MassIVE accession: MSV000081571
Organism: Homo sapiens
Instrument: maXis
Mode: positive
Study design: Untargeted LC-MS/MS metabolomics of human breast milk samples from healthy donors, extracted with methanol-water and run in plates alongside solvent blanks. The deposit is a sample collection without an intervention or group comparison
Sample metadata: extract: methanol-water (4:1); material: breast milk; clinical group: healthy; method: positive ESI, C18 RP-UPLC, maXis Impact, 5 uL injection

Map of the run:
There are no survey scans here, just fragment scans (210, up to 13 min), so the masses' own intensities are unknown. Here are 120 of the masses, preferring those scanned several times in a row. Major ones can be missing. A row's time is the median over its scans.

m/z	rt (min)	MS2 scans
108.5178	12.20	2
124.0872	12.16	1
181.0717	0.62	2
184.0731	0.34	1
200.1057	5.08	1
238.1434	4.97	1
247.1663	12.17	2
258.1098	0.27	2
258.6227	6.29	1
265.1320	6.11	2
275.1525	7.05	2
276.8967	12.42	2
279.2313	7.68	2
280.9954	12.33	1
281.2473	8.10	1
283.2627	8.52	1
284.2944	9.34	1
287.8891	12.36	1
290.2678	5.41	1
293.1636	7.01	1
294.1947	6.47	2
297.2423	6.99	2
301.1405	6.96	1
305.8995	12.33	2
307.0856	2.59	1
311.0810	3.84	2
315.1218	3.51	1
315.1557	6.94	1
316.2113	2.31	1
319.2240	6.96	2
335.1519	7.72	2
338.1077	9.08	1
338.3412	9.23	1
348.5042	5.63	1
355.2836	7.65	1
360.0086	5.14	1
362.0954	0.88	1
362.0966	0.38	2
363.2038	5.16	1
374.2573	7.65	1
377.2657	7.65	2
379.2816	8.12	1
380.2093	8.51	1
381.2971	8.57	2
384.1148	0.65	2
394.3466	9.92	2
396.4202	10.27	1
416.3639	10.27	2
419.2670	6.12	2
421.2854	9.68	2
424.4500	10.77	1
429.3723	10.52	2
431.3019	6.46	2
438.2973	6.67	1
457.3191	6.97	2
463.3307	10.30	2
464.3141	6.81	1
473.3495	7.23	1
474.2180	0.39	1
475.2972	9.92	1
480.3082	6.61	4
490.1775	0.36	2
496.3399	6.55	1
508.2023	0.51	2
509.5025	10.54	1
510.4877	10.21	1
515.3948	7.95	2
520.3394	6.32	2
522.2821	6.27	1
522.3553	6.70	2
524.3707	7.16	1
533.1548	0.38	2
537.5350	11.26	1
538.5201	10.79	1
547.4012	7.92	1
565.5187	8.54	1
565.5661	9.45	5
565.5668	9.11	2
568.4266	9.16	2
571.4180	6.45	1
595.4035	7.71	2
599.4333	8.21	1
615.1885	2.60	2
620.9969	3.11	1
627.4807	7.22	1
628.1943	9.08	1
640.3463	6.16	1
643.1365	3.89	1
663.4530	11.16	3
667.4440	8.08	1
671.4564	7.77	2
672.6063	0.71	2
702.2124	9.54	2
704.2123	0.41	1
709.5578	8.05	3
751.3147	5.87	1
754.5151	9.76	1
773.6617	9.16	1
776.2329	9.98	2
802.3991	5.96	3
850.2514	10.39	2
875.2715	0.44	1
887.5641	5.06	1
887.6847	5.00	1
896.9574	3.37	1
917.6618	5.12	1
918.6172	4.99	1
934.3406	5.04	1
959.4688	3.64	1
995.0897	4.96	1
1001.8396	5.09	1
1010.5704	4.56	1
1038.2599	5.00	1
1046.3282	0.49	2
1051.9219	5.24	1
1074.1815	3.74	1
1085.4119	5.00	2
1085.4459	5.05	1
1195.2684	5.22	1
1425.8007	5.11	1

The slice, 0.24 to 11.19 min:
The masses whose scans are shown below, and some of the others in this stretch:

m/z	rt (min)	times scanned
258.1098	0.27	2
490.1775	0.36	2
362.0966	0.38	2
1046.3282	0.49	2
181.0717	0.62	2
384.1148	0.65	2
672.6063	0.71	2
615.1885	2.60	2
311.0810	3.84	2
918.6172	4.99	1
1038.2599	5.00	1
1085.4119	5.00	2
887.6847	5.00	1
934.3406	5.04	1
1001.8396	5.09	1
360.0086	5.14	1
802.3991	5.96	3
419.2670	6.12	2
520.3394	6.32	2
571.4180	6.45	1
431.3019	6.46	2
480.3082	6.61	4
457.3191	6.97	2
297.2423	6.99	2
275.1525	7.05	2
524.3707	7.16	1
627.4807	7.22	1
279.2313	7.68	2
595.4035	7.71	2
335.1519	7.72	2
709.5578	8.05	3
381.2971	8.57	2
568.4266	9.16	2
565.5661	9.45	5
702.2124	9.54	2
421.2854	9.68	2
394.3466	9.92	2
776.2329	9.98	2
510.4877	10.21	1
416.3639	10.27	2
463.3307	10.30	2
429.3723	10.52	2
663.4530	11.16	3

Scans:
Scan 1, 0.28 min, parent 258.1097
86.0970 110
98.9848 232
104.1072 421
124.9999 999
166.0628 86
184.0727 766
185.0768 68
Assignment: Glycero-3-phosphocholine, C8H20NO6P, [M+H]+, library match (level 2). SMILES C[N+](C)(C)CCOP(=O)([O-])OCC(O)CO. Compound class: Lipids and lipid-like molecules / Glycerophospholipids.
Peaks: m/z 86.0970 C5H12N+ (C3H9O6P lost); m/z 98.9848 H4O4P+ (C8H17NO2 lost); m/z 104.1072 C5H14NO+ choline; m/z 124.9999 C2H6O4P+ (C6H15NO2 lost); m/z 166.0628 C5H13NO3P+ (*P(=O)([O-])OCC[N+](C)(C)C); m/z 184.0727 C5H15NO4P+ phosphocholine head group

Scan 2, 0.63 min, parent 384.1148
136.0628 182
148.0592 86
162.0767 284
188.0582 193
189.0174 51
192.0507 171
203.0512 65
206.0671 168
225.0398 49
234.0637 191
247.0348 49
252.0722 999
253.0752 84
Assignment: [M+H]+ of C14H17N5O8. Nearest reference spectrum S-N6-succinyladenosine, O=C(O)CC(Nc1ncnc2c1ncn2C1OC(CO)C(O)C1O)C(=O)O; the fit is partial, so an isomer is as likely. (Nucleosides, nucleotides, and analogues / Purine nucleosides).
Peaks: m/z 136.0628 C7H8N2O+•; m/z 188.0582 C10H8N2O2+•; m/z 206.0671 C8H8N5O2+ (C6H10O6 lost); m/z 234.0637 C11H10N2O4+•; m/z 252.0722 C9H10N5O4+ (C5H8O4 lost)

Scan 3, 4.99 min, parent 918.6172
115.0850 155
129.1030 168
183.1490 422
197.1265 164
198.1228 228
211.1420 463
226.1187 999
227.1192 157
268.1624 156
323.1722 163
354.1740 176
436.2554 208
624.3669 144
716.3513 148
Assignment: No formula scored well. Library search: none.

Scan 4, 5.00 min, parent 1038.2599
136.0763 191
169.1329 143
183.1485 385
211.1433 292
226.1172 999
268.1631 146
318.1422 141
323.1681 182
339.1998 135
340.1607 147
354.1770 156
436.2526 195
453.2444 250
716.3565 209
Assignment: By mass alone: 136.0763 C8H10NO+. Possible markers: 136.0763 (tyrosine immonium). No formula scored well. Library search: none.

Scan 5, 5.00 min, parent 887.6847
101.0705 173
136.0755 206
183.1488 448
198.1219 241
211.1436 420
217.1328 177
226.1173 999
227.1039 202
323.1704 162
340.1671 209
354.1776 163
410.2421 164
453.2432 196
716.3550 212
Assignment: By mass alone: 136.0755 C8H10NO+, 101.0705 C4H9N2O+. Possible markers: 136.0755 (tyrosine immonium). No formula scored well. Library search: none.

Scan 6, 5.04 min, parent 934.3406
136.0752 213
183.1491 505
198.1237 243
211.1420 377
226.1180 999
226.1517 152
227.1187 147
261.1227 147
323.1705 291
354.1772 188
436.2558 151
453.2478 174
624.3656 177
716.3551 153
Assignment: No formula scored well. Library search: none.

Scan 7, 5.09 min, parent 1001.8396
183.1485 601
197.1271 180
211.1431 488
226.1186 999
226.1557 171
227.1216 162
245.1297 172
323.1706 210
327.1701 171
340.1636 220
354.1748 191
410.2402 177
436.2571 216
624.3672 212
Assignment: No formula scored well. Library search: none.

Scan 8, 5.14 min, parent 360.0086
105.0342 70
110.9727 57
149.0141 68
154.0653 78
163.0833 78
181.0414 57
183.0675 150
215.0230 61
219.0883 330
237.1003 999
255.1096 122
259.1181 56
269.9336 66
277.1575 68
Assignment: No formula scored well. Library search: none.

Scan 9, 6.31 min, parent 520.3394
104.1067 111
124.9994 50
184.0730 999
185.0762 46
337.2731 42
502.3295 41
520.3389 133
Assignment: Fragments are those of a lysophosphatidylcholine. Mass fits LPC 18:2, C26H50NO7P, as [M+H]+. Double-bond position and branching are not determined.
Peaks: m/z 104.1067 C5H14NO+; m/z 124.9994 C2H6O4P+; m/z 184.0730 C5H15NO4P+; m/z 337.2731 C21H37O3+ (C5H14NO4P lost); m/z 502.3295 C26H49NO6P+ (H2O lost); m/z 520.3389 C26H51NO7P+ precursor

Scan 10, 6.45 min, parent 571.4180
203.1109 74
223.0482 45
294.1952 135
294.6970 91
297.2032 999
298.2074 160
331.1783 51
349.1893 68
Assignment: The ion is C30H60NaO8+. Confidence 0.98.
Peaks: m/z 297.2032 C15H30NaO4+

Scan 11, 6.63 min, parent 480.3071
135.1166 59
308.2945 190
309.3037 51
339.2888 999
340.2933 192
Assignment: lysophosphatidylethanolamine; LPE 18:1; C23H46NO7P; [M+H]+.
Peaks: m/z 135.1166 C10H15+; m/z 308.2945 C20H38NO+ (C3H9O6P lost); m/z 339.2888 C21H39O3+ (C2H8NO4P lost)

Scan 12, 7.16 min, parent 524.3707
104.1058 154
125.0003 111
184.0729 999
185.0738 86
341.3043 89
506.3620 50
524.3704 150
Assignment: Fragments are those of a lysophosphatidylcholine. Mass fits LPC 18:0, C26H54NO7P, as [M+H]+. Branching and the place of the chain on the backbone are not determined.
Peaks: m/z 125.0003 C2H6O4P+; m/z 184.0729 C5H15NO4P+; m/z 341.3043 C21H41O3+ (C5H14NO4P lost); m/z 506.3620 C26H53NO6P+ (H2O lost); m/z 524.3704 C26H55NO7P+ precursor

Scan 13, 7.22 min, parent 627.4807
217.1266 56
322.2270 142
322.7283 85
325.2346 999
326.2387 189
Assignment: The ion is C34H68NaO8+. Confidence 0.99. Likely class: Glycerolipids.
Peaks: m/z 325.2346 C17H34NaO4+

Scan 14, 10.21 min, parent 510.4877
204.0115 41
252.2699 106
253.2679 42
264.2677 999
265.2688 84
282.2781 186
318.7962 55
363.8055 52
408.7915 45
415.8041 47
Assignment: [M+H]+ of Cer 18:1;O2/14:0, C32H63NO3 (rule-based lipid annotation).
Peaks: m/z 264.2677 C18H34N+; m/z 282.2781 C18H36NO+

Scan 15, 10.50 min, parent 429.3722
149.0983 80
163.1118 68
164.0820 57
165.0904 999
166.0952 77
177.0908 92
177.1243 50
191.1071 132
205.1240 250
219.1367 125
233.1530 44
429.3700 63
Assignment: The ion is C29H49O2+. Confidence 0.98. Likely class: Prenol lipids.
Structure candidates for C29H48O2 [M+H]+, most likely first: Cc1c(C)c2c(c(C)c1O)CCC(C)(C=CCC(C)CCCC(C)CCCC(C)C)O2 26%; none of these 74%
Peaks: m/z 163.1118 C11H15O+; m/z 165.0904 C10H13O2+; m/z 177.0908 C11H13O2+; m/z 191.1071 C12H15O2+; m/z 219.1367 C14H19O2+; m/z 233.1530 C15H21O2+ (C14H28 lost); m/z 429.3700 C29H49O2+ precursor

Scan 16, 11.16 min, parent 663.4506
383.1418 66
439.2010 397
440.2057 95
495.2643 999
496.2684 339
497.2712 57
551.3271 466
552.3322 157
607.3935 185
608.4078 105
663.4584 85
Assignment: Level 2: Tris(2,4-di-tert-butylphenyl)phosphate | C42H63O4P | [M+H]+ | CC(C)(C)c1ccc(OP(=O)(Oc2ccc(C(C)(C)C)cc2C(C)(C)C)Oc2ccc(C(C)(C)C)cc2C(C)(C)C)c(C(C)(C)C)c1. Class: Organic acids and derivatives > Organic phosphoric acids and derivatives.
Peaks: m/z 383.1418 C22H24O4P+; m/z 439.2010 C26H32O4P+; m/z 495.2643 C30H40O4P+ (C12H24 lost); m/z 551.3271 C34H48O4P+ (C8H16 lost); m/z 663.4584 C42H64O4P+ precursor

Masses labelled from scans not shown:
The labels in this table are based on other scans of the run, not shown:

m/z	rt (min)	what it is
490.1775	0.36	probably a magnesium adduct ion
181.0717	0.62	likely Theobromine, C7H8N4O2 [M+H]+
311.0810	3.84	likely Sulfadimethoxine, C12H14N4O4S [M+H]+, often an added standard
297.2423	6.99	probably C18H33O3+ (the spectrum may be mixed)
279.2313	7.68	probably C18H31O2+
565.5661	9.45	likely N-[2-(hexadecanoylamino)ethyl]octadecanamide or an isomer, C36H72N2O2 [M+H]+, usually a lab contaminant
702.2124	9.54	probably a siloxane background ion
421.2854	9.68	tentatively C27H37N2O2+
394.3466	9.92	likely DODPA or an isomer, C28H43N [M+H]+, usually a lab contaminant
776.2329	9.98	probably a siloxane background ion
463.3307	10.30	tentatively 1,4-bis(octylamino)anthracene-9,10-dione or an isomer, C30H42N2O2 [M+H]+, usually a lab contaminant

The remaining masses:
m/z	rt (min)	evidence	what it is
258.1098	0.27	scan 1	putatively Glycero-3-phosphocholine, C8H20NO6P [M+H]+
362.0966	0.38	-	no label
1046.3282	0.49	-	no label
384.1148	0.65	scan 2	tentatively S-N6-succinyladenosine or an isomer, C14H17N5O8 [M+H]+
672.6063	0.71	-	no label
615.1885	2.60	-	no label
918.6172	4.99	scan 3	no label
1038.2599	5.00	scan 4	no label
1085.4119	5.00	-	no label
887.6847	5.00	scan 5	no label
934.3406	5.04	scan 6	no label
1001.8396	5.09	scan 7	no label
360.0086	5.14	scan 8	no label
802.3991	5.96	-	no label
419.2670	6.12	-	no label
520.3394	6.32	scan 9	LPC 18:2, C26H50NO7P [M+H]+
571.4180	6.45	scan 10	C30H60NaO8+
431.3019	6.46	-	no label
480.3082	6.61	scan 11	LPE 18:1, C23H46NO7P [M+H]+
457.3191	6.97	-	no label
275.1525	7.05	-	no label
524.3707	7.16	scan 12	LPC 18:0, C26H54NO7P [M+H]+
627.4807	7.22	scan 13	C34H68NaO8+
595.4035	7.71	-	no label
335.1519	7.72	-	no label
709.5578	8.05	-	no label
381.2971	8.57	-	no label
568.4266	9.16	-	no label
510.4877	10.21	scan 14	Cer 18:1;O2/14:0, C32H63NO3 [M+H]+
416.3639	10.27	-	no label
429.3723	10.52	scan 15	C29H49O2+
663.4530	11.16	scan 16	putatively Tris(2,4-di-tert-butylphenyl)phosphate, C42H63O4P [M+H]+, usually a lab contaminant